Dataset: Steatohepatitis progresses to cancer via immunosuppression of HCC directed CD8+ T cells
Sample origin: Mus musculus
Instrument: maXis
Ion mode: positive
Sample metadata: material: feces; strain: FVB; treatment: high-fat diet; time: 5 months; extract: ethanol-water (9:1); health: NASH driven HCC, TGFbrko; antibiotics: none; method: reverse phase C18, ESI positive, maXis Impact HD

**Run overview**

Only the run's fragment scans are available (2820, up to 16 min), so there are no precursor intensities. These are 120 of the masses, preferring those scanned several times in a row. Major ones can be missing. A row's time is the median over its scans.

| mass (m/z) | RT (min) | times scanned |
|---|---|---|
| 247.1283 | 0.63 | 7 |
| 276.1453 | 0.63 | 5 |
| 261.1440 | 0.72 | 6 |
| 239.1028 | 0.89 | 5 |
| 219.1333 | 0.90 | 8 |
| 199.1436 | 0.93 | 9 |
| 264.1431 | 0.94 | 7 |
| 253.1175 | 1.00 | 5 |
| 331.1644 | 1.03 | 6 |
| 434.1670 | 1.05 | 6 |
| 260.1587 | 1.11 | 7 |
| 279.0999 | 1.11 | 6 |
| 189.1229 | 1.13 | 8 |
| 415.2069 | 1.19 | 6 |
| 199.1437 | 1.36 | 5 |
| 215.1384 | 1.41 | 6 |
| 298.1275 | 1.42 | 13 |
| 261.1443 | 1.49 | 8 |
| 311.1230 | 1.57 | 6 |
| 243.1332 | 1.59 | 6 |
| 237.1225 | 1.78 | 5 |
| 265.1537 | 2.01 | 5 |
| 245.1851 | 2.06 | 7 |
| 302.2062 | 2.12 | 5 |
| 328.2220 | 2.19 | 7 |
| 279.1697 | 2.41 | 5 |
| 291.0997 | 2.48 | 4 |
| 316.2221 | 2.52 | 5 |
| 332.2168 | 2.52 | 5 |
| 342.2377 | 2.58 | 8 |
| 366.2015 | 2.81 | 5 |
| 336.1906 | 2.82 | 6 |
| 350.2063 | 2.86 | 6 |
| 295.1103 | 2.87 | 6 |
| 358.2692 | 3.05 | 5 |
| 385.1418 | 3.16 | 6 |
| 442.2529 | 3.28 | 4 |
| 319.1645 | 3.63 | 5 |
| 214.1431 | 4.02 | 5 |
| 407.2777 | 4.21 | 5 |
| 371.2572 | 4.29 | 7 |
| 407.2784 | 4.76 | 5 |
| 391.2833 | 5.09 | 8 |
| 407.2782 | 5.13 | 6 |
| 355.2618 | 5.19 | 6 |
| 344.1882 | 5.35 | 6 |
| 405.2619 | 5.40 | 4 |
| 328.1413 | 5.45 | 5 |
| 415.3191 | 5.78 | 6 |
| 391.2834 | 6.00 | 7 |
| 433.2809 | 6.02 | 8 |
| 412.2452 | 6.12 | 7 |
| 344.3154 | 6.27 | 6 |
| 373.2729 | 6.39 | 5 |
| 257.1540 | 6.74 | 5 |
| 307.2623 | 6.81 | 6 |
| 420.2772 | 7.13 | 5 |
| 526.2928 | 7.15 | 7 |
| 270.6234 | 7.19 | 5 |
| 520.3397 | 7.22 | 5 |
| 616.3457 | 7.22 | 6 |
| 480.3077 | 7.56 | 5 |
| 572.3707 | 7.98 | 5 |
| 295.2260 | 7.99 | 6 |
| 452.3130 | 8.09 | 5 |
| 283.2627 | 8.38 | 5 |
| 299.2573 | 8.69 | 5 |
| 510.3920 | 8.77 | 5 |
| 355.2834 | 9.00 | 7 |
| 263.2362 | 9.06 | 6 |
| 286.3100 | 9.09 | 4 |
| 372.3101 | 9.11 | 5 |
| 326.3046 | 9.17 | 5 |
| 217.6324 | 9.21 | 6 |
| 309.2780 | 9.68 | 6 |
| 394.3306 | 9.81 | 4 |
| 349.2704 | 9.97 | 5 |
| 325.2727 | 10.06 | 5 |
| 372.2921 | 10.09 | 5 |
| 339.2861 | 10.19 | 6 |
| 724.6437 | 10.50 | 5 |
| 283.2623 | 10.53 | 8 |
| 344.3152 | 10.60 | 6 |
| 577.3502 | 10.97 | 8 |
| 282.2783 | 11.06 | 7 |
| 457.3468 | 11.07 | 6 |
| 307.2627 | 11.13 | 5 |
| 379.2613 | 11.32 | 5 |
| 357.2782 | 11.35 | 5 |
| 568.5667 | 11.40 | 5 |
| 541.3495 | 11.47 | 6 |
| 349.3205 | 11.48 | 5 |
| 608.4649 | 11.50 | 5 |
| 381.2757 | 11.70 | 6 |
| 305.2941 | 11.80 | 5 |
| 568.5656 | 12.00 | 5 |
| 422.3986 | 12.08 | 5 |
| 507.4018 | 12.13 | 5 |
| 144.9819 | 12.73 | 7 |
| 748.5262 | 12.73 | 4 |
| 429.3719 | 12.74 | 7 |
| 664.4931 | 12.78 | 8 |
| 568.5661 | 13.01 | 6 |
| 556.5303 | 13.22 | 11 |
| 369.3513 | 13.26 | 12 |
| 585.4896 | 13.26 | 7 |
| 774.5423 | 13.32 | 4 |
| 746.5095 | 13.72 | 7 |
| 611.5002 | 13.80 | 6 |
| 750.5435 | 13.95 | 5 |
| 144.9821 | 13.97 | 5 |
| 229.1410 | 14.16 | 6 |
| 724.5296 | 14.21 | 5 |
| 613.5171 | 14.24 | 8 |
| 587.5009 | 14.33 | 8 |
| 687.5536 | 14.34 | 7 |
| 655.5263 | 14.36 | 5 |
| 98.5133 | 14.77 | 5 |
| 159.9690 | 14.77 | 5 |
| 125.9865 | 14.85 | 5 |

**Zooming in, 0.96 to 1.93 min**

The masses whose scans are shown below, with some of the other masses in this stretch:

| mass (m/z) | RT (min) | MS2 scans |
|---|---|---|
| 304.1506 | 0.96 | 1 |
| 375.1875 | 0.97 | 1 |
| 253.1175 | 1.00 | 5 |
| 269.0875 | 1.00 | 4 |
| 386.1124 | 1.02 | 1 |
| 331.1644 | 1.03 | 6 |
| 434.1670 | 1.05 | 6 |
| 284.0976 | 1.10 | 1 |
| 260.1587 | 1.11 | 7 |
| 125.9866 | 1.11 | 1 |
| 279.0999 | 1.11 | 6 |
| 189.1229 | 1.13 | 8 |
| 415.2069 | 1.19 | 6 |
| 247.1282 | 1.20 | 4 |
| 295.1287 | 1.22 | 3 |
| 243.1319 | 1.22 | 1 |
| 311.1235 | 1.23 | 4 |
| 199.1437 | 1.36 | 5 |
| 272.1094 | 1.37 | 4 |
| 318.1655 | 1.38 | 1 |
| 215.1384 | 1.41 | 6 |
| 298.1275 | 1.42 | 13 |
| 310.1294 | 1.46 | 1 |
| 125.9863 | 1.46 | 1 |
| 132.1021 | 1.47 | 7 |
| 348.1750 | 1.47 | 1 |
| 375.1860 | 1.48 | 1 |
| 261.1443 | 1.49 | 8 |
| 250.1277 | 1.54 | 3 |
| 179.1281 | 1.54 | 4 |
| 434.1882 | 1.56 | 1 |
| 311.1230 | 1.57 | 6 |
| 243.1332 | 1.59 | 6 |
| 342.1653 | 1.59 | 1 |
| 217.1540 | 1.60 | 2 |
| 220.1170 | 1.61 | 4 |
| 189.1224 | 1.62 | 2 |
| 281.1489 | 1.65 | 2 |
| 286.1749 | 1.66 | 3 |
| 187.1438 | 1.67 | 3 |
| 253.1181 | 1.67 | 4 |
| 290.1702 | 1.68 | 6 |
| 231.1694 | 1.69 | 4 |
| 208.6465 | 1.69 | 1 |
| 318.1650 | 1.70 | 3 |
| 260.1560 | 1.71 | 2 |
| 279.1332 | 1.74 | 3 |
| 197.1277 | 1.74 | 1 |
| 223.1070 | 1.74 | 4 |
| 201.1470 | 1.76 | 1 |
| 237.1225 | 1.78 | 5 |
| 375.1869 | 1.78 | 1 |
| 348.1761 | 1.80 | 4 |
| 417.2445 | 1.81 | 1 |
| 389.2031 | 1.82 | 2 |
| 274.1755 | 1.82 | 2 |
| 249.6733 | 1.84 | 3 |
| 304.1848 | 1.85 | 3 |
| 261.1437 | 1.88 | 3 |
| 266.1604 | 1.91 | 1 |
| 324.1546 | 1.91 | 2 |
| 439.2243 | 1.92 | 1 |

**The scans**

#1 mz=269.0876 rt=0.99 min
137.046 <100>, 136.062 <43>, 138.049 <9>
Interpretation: [M+H]+ of C10H12N4O5: Inosine, O=c1nc[nH]c2c1ncn2C1OC(CO)C(O)C1O. Confidence 0.90. Likely class: Purine nucleosides.
Possible structures for C10H12N4O5 [M+H]+ (probability):
  Inosine, O=c1nc[nH]c2c1ncn2C1OC(CO)C(O)C1O: 90%
  other: 10%
Assigned peaks:
  137.046: C5H5N4O+ (*n1cnc2c(=O)nc[nH]c21)

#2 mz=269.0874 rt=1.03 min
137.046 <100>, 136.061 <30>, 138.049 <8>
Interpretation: [M+H]+ of C10H12N4O5: Inosine, O=c1nc[nH]c2c1ncn2C1OC(CO)C(O)C1O. Confidence 0.91.
Possible structures for C10H12N4O5 [M+H]+ (probability):
  Inosine, O=c1nc[nH]c2c1ncn2C1OC(CO)C(O)C1O: 91%
  other: 9%
Assigned peaks:
  136.061: C4H10NO4+ loss of C6H3N3O
  137.046: C5H5N4O+ (*n1cnc2c(=O)nc[nH]c21)

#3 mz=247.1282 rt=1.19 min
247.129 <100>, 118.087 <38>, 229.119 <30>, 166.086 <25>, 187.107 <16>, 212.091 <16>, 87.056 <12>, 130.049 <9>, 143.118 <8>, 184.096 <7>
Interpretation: Ion C10H19N2O5+, likely [M+H]+ of C10H18N2O5; structure open. Confidence 0.98.
Possible structures for C10H18N2O5 [M+H]+ (probability):
  gamma-glutamylvaline, CC(C)C(NC(=O)CCC(N)C(=O)O)C(=O)O: 15%
  other: 85%
Assigned peaks:
  87.056: C3H7N2O+ loss of C7H12O4
  118.087: C5H12NO2+ loss of C5H7NO3
  130.049: C5H8NO3+ loss of C5H11NO2
  143.118: C7H15N2O+ loss of C3H4O4
  166.086: C9H12NO2+
  187.107: C8H15N2O3+ loss of C2H4O2
  229.119: C10H17N2O4+ loss of H2O
  247.129: C10H19N2O5+ (precursor)

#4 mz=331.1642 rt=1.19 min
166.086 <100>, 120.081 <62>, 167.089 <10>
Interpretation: Ion formula C18H23N2O4+; adduct and structure open. Confidence 1.00. Likely class: Carboxylic acids and derivatives.
Assigned peaks:
  120.081: C8H10N+
  166.086: C9H12NO2+ loss of C9H11NO2

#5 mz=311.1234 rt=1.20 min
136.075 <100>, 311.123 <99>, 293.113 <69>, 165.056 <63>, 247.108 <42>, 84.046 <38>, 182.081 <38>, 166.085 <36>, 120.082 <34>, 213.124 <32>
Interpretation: Ion C14H19N2O6+, likely [M+H]+ of C14H18N2O6; structure open. Confidence 0.93. Likely class: Carboxylic acids and derivatives.
Possible structures for C14H18N2O6 [M+H]+ (probability):
  Glutamyltyrosine, NC(CCC(=O)NC(Cc1ccc(O)cc1)C(=O)O)C(=O)O: 22%
  alpha-Glutamyl-Tyrosine, NC(CCC(=O)O)C(=O)NC(Cc1ccc(O)cc1)C(=O)O: 19%
  tyrosylglutamic acid, NC(Cc1ccc(O)cc1)C(=O)NC(CCC(=O)O)C(=O)O: 5%
  other: 54%
Assigned peaks:
  136.075: C8H10NO+ loss of C6H9NO5
  182.081: C9H12NO3+ loss of C5H7NO3
  213.124: C10H17N2O3+ loss of C4H2O3
  247.108: C13H15N2O3+ loss of CH2O2 + H2O
  293.113: C14H17N2O5+ loss of H2O
  311.123: C14H19N2O6+ (precursor)

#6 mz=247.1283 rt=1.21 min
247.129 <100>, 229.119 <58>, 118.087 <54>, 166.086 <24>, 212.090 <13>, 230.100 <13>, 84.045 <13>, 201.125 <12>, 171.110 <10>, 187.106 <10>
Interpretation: Ion C10H19N2O5+, likely [M+H]+ of C10H18N2O5; structure open. Confidence 0.98.
Possible structures for C10H18N2O5 [M+H]+ (probability):
  gamma-glutamylvaline, CC(C)C(NC(=O)CCC(N)C(=O)O)C(=O)O: 15%
  other: 85%
Assigned peaks:
  84.045: C4H6NO+ loss of C6H13NO4
  118.087: C5H12NO2+ loss of C5H7NO3
  166.086: C9H12NO2+
  201.125: C9H17N2O3+ loss of CH2O2
  229.119: C10H17N2O4+ loss of H2O
  247.129: C10H19N2O5+ (precursor)

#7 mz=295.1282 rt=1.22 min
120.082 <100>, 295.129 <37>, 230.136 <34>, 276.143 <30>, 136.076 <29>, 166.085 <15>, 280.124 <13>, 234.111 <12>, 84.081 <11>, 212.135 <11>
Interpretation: Best ion formula, uncertain: C14H19N2O5+. Confidence 0.59. Likely class: Carboxylic acids and derivatives.
Possible structures for C14H18N2O5 [M+H]+ (probability):
  Glutamylphenylalanine, NC(CCC(=O)NC(Cc1ccccc1)C(=O)O)C(=O)O: 6%
  CC(=O)NC(CO)C(=O)NC(Cc1ccccc1)C(=O)O: 4%
  other: 90%
Assigned peaks:
  84.081: C5H10N+
  120.082: C8H10N+ loss of C6H9NO5
  136.076: C8H10NO+ loss of C6H9NO4
  295.129: C14H19N2O5+ (precursor)

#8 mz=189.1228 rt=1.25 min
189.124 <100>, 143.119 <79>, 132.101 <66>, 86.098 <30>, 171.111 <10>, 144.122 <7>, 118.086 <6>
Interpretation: Level 2: Gly-Leu | C8H16N2O3 | [M+H]+ | CC(C)CC(NC(=O)CN)C(=O)O Regioisomers cannot be ruled out by MS2. Class: Carboxylic acids and derivatives.
Assigned peaks:
  143.119: C7H15N2O+ loss of CH2O2
  189.124: C8H17N2O3+ (precursor)

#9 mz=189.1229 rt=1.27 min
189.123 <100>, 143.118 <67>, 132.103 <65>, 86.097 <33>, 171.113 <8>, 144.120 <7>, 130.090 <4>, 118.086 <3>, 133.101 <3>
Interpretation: Ion C8H17N2O3+, likely [M+H]+ of C8H16N2O3; structure open. Confidence 0.99. Likely class: Carboxylic acids and derivatives.
Possible structures for C8H16N2O3 [M+H]+ (probability):
  Gly-Ile, CCC(C)C(NC(=O)CN)C(=O)O: 17%
  other: 83%
Assigned peaks:
  86.097: C5H12N+ loss of C3H5NO3
  118.086: C5H12NO2+ loss of C3H5NO
  132.103: C6H14NO2+ loss of C2H3NO
  143.118: C7H15N2O+ loss of CH2O2
  171.113: C8H15N2O2+ loss of H2O
  189.123: C8H17N2O3+ (precursor)

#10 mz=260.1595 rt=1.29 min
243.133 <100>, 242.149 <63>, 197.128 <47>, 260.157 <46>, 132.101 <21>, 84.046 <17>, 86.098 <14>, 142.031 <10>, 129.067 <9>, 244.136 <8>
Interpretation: Ion C11H22N3O4+, likely [M+H]+ of C11H21N3O4; structure open. Confidence 0.97. Likely class: Carboxylic acids and derivatives.
Assigned peaks:
  129.067: C5H9N2O2+ loss of C6H13NO2
  132.101: C6H14NO2+ loss of C5H8N2O2
  197.128: C10H17N2O2+ loss of CH5NO2
  242.149: C11H20N3O3+ loss of H2O
  243.133: C11H19N2O4+ loss of NH3

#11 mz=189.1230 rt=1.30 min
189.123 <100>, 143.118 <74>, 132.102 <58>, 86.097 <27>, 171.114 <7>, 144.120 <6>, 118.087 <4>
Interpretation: Ion C8H17N2O3+, likely [M+H]+ of C8H16N2O3; structure open. Confidence 1.00. Likely class: Carboxylic acids and derivatives.
Possible structures for C8H16N2O3 [M+H]+ (probability):
  Gly-Ile, CCC(C)C(NC(=O)CN)C(=O)O: 17%
  other: 83%
Assigned peaks:
  86.097: C5H12N+ loss of C3H5NO3
  118.087: C5H12NO2+ loss of C3H5NO
  132.102: C6H14NO2+ loss of C2H3NO
  143.118: C7H15N2O+ loss of CH2O2
  171.114: C8H15N2O2+ loss of H2O
  189.123: C8H17N2O3+ (precursor)

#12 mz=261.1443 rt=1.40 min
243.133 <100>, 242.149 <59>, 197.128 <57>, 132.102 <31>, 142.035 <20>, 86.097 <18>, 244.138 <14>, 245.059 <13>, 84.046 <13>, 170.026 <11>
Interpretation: Ion C11H21N2O5+, likely [M+H]+ of C11H20N2O5; structure open. Confidence 0.95.
Possible structures for C11H20N2O5 [M+H]+ (probability):
  Glu-Leu, CC(C)CC(NC(=O)C(N)CCC(=O)O)C(=O)O: 17%
  glutamylisoleucine, CCC(C)C(NC(=O)C(N)CCC(=O)O)C(=O)O: 14%
  gamma-Glutamylleucine, CC(C)CC(NC(=O)CCC(N)C(=O)O)C(=O)O: 5%
  other: 64%
Assigned peaks:
  86.097: C5H12N+ loss of C6H9NO5
  132.102: C6H14NO2+ loss of C5H7NO3
  197.128: C10H17N2O2+ loss of CH2O2 + H2O
  243.133: C11H19N2O4+ loss of H2O

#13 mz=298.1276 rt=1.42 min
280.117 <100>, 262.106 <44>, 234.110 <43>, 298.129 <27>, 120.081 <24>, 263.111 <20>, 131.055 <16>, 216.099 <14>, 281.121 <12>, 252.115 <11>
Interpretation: Ion C14H20NO6+, likely [M+H]+ of C14H19NO6; structure open. Confidence 0.91. Likely class: Carboxylic acids and derivatives.
Possible structures for C14H19NO6 [M+H]+ (probability):
  O=C(O)C(Cc1ccccc1)NCC1(O)OCC(O)C1O: 24%
  O=C(O)C(Cc1ccccc1)NCC(=O)C(O)C(O)CO: 19%
  other: 57%
Assigned peaks:
  120.081: C8H10N+ loss of C6H10O6
  280.117: C14H18NO5+ loss of H2O
  298.129: C14H20NO6+ (precursor)

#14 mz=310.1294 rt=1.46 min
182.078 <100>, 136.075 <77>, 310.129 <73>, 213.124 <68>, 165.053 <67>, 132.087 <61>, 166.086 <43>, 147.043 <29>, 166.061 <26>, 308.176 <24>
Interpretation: Best ion formula, uncertain: C15H20NO6+. This scan alone may not settle the call.

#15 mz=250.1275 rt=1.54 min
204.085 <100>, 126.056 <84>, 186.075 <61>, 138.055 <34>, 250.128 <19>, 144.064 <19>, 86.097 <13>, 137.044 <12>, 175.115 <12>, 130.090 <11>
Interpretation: Ion formula C10H20NO6+; adduct and structure open. This scan alone may not settle the call.

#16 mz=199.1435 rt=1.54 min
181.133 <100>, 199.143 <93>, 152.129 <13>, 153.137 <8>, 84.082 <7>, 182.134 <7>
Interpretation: Neutral losses: H2O to 181.133. Formula candidates: C10H19N2O2+ 0.86.

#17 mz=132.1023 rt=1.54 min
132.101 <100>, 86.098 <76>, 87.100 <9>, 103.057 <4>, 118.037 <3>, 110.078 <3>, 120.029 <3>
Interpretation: Ion C6H14NO2+, likely [M+H]+ of C6H13NO2; structure open. This scan alone may not settle the call. Confidence 0.83.
Possible structures for C6H13NO2 [M+H]+ (probability):
  Leucine, CC(C)CC(N)C(=O)O: 47%
  other: 53%
Assigned peaks:
  86.098: C5H12N+ loss of CH2O2
  132.101: C6H14NO2+ (precursor)

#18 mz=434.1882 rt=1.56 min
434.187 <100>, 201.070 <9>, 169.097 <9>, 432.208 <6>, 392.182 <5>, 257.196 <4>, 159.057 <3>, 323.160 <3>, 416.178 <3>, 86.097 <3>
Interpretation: Neutral losses: H2O to 416.178. Low-mass fragments fit 86.097 C5H12N+.

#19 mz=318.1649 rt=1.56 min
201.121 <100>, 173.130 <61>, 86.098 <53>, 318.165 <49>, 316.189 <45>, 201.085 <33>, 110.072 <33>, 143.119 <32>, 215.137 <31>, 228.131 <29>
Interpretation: Ion formula C13H24N3O6+; adduct and structure open. This scan alone may not settle the call.

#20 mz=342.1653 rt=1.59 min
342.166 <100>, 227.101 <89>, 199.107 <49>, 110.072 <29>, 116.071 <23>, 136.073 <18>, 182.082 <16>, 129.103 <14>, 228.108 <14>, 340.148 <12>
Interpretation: Ion C15H24N3O6+, likely [M+H]+ of C15H23N3O6; structure open.

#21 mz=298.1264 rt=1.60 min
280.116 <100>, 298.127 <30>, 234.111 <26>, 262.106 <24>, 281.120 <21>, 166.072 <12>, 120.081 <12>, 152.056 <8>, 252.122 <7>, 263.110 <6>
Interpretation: Ion formula C14H20NO6+; adduct and structure open. This scan alone may not settle the call.

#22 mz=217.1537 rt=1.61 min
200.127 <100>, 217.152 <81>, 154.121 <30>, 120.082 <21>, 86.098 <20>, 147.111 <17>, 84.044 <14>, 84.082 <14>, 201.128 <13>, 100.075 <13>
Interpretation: Neutral losses: NH3 to 200.127. Low-mass fragments fit 84.044 C4H6NO+.

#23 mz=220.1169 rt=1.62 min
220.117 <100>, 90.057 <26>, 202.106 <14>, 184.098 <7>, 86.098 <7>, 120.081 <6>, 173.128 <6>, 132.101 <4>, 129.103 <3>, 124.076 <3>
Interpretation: Ion C9H18NO5+, likely [M+H]+ of C9H17NO5; structure open.

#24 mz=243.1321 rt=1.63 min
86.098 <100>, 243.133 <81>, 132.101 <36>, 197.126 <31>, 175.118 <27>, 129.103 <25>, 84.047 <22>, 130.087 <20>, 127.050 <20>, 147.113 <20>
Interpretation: Best ion formula, uncertain: C11H19N2O4+. This scan alone may not settle the call.

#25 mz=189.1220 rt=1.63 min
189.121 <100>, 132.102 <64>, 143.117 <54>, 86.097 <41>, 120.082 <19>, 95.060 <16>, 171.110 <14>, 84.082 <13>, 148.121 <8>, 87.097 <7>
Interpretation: Neutral losses: CH2O2 to 143.117. Formula candidates: C8H17N2O3+ 0.82. The first would be C8H16N2O3 as [M+H]+. Under C8H17N2O3+: peaks explained: 143.117 C7H15N2O+, 132.102 C6H14NO2+, 95.060 C5H7N2+, 86.097 C5H12N+. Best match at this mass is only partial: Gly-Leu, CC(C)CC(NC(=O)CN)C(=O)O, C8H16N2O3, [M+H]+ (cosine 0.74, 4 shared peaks).

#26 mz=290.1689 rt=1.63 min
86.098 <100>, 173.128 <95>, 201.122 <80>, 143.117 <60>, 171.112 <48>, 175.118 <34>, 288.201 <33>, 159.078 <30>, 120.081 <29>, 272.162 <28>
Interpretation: Ion formula C12H24N3O5+; adduct and structure open. This scan alone may not settle the call.

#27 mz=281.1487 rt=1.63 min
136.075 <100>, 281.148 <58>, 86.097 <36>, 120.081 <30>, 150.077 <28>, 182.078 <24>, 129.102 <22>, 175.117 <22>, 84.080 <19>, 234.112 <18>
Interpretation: Formula candidates: C14H21N2O4+ 0.87. The first would be C14H20N2O4 as [M+H]+. Under C14H21N2O4+: fragment formulas: 150.077 C5H12NO4+, 136.075 C8H10NO+, 129.102 C6H13N2O+, 120.081 C8H10N+, 86.097 C5H12N+, 84.080 C5H10N+.

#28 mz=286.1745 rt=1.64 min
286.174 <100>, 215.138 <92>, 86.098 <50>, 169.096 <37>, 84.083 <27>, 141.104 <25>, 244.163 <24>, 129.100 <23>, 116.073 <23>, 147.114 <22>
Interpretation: Not annotated.

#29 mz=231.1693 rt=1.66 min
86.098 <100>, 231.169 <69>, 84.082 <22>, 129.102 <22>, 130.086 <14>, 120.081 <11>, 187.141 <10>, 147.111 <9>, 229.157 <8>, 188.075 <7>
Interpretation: Not annotated.

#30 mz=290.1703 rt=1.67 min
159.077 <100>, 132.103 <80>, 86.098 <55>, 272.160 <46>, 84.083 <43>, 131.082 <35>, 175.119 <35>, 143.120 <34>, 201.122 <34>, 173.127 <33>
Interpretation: Ion C12H24N3O5+, likely [M+H]+ of C12H23N3O5; structure open. Confidence 0.93.
Assigned peaks:
  131.082: C5H11N2O2+ loss of C7H13NO3
  132.103: C6H14NO2+ loss of C6H10N2O3
  159.077: C6H11N2O3+ loss of C6H13NO2
  272.160: C12H22N3O4+ loss of H2O

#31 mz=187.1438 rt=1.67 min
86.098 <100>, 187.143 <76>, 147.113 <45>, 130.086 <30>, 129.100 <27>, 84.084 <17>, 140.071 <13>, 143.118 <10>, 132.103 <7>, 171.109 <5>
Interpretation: Ion formula C9H19N2O2+; adduct and structure open. This scan alone may not settle the call.

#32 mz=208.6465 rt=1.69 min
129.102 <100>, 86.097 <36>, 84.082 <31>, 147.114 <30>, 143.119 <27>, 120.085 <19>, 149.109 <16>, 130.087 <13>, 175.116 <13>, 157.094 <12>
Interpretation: Unknown.

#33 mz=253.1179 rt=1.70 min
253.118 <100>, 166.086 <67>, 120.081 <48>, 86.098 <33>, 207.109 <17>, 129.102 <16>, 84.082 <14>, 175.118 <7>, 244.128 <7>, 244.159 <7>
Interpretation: Ion C12H17N2O4+, likely [M+H]+ of C12H16N2O4; structure open. This scan alone may not settle the call. Confidence 0.91.
Possible structures for C12H16N2O4 [M+H]+ (probability):
  Ser-phe, NC(CO)C(=O)NC(Cc1ccccc1)C(=O)O: 19%
  other: 81%
Assigned peaks:
  84.082: C5H10N+ loss of C7H7NO4
  120.081: C8H10N+ loss of C4H7NO4
  129.102: C6H13N2O+ loss of C6H4O3
  166.086: C9H12NO2+ loss of C3H5NO2
  253.118: C12H17N2O4+ (precursor)

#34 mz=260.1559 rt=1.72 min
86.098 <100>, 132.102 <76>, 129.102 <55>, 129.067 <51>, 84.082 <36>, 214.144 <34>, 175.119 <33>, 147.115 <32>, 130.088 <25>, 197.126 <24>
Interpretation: No confident match or formula.

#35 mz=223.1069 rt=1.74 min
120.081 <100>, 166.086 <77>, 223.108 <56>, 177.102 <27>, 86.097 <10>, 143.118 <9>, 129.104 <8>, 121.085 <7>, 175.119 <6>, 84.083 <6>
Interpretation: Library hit: Glycyl-L-phenylalanine; C11H14N2O3; [M+H]+; NCC(=O)NC(Cc1ccccc1)C(=O)O. (Organic acids and derivatives / Carboxylic acids and derivatives).
Assigned peaks:
  120.081: C8H10N+ phenylalanine immonium
  166.086: C9H12NO2+ (*NC(Cc1ccccc1)C(=O)O)
  177.102: C10H13N2O+ loss of CH2O2
  223.108: C11H15N2O3+ (precursor)

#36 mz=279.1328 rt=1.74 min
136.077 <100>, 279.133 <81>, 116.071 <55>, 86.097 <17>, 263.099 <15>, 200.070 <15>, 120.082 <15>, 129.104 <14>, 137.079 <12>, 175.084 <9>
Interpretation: Ion C14H19N2O4+, likely [M+H]+ of C14H18N2O4; structure open. Confidence 0.98. Likely class: Carboxylic acids and derivatives.
Possible structures for C14H18N2O4 [M+H]+ (probability):
  tyrosyl-proline, NC(Cc1ccc(O)cc1)C(=O)N1CCCC1C(=O)O: 19%
  other: 81%
Assigned peaks:
  86.097: C5H12N+ loss of C9H7NO4
  116.071: C5H10NO2+ loss of C9H9NO2
  136.077: C8H10NO+ loss of C6H9NO3
  200.070: C12H10NO2+
  279.133: C14H19N2O4+ (precursor)

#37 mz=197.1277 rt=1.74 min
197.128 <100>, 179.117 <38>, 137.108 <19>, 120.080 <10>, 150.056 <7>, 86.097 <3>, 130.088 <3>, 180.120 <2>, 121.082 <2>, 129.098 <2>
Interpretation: Ion formula C10H17N2O2+; adduct and structure open. This scan alone may not settle the call.

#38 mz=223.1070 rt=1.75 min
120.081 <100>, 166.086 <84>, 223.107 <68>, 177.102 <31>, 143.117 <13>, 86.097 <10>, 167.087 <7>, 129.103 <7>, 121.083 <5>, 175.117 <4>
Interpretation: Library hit: Glycyl-L-phenylalanine; C11H14N2O3; [M+H]+; NCC(=O)NC(Cc1ccccc1)C(=O)O.
Assigned peaks:
  120.081: C8H10N+ phenylalanine immonium
  166.086: C9H12NO2+ (*NC(Cc1ccccc1)C(=O)O)
  177.102: C10H13N2O+ loss of CH2O2
  223.107: C11H15N2O3+ (precursor)

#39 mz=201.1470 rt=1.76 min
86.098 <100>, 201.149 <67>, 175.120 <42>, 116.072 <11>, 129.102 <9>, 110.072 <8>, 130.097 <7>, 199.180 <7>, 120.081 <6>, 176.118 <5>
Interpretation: Unassigned.

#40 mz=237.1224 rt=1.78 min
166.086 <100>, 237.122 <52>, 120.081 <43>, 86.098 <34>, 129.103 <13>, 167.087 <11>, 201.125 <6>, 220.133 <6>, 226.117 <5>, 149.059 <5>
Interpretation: Low-mass fragments fit 129.103 C6H13N2O+, 120.081 C8H10N+.

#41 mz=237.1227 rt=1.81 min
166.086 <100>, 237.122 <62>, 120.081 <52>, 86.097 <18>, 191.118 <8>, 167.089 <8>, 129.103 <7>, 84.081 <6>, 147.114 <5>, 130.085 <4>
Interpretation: Formula candidates: C12H17N2O3+ 0.91. The first would be C12H16N2O3 as [M+H]+. Under C12H17N2O3+: fragments: 191.118 C11H15N2O+, 166.086 C9H12NO2+, 129.103 C6H13N2O+, 120.081 C8H10N+, 86.097 C5H12N+, 84.081 C5H10N+. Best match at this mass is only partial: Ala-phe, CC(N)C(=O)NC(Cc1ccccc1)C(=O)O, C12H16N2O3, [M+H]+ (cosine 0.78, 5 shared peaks).

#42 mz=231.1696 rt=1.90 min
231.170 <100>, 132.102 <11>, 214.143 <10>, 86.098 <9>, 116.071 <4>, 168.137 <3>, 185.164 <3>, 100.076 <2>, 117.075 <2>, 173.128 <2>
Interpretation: Ion C11H23N2O3+, likely [M+H]+ of C11H22N2O3; structure open. Confidence 0.96.
Possible structures for C11H22N2O3 [M+H]+ (probability):
  2-(5-aminopentanoylamino)-4-methylpentanoic acid, CC(C)CC(NC(=O)CCCCN)C(=O)O: 20%
  other: 80%
Assigned peaks:
  100.076: C5H10NO+ loss of C6H13NO2
  116.071: C5H10NO2+ loss of C6H13NO
  132.102: C6H14NO2+ loss of C5H9NO
  214.143: C11H20NO3+ loss of NH3
  231.170: C11H23N2O3+ (precursor)

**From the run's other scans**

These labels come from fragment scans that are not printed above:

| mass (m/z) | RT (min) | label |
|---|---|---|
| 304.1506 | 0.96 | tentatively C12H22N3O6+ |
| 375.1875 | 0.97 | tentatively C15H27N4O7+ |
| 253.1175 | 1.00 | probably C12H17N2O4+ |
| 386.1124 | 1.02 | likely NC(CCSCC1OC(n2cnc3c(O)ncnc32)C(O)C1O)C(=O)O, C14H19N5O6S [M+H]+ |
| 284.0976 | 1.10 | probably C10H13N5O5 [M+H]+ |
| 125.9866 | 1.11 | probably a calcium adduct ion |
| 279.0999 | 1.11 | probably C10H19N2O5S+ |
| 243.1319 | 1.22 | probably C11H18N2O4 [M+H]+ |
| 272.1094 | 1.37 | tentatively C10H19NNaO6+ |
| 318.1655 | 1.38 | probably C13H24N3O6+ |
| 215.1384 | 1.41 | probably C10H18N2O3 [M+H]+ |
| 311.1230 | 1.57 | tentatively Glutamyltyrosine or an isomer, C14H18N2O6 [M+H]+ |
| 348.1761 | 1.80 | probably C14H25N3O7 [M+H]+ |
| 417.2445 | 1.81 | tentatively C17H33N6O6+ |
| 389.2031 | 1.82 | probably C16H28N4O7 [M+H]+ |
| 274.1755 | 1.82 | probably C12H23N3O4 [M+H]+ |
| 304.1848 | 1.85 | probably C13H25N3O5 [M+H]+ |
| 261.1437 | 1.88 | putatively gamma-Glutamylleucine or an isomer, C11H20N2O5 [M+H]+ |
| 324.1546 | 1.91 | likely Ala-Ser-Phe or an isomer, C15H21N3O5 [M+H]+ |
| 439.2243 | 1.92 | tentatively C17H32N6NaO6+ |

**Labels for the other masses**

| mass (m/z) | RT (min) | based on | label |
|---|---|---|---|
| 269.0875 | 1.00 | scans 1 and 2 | Inosine, C10H12N4O5 [M+H]+ |
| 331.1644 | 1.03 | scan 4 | C18H23N2O4+ |
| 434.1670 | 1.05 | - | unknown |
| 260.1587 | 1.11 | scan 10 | probably C11H21N3O4 [M+H]+ |
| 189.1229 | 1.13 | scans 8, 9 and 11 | putatively Gly-Leu or an isomer, C8H16N2O3 [M+H]+ |
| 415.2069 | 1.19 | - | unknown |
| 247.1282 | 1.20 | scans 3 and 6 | probably C10H18N2O5 [M+H]+ |
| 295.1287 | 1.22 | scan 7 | tentatively C14H19N2O5+ |
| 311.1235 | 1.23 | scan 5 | probably C14H18N2O6 [M+H]+ |
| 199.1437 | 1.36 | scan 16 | unknown |
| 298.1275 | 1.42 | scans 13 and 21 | probably C14H19NO6 [M+H]+ |
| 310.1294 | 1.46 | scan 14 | tentatively C15H20NO6+ |
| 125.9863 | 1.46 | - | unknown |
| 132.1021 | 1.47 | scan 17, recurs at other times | probably C6H13NO2 [M+H]+ (perhaps background, or a peak's tail) |
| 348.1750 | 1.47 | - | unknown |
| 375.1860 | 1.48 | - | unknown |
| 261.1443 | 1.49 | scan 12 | probably C11H20N2O5 [M+H]+ |
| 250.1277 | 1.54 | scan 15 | probably C10H20NO6+ |
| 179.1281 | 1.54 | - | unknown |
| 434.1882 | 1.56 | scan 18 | unknown |
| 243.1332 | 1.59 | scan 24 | tentatively C11H19N2O4+ |
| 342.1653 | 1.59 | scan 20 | probably C15H23N3O6 [M+H]+ |
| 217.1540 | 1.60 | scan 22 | unknown |
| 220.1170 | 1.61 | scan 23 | probably C9H17NO5 [M+H]+ |
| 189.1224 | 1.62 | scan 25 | unknown |
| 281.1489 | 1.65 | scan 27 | unknown |
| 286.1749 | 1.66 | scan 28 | unknown |
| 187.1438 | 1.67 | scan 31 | probably C9H19N2O2+ |
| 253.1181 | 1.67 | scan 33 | probably C12H16N2O4 [M+H]+ |
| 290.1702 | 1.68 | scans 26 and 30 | probably C12H23N3O5 [M+H]+ |
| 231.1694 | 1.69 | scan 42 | probably C11H22N2O3 [M+H]+ |
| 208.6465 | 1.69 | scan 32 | unknown |
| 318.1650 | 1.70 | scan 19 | probably C13H24N3O6+ |
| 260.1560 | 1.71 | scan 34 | unknown |
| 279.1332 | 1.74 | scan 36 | probably C14H18N2O4 [M+H]+ |
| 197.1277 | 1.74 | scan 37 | probably C10H17N2O2+ |
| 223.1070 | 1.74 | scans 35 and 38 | putatively Glycyl-L-phenylalanine, C11H14N2O3 [M+H]+ |
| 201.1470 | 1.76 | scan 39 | unknown |
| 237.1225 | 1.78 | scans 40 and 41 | unknown |
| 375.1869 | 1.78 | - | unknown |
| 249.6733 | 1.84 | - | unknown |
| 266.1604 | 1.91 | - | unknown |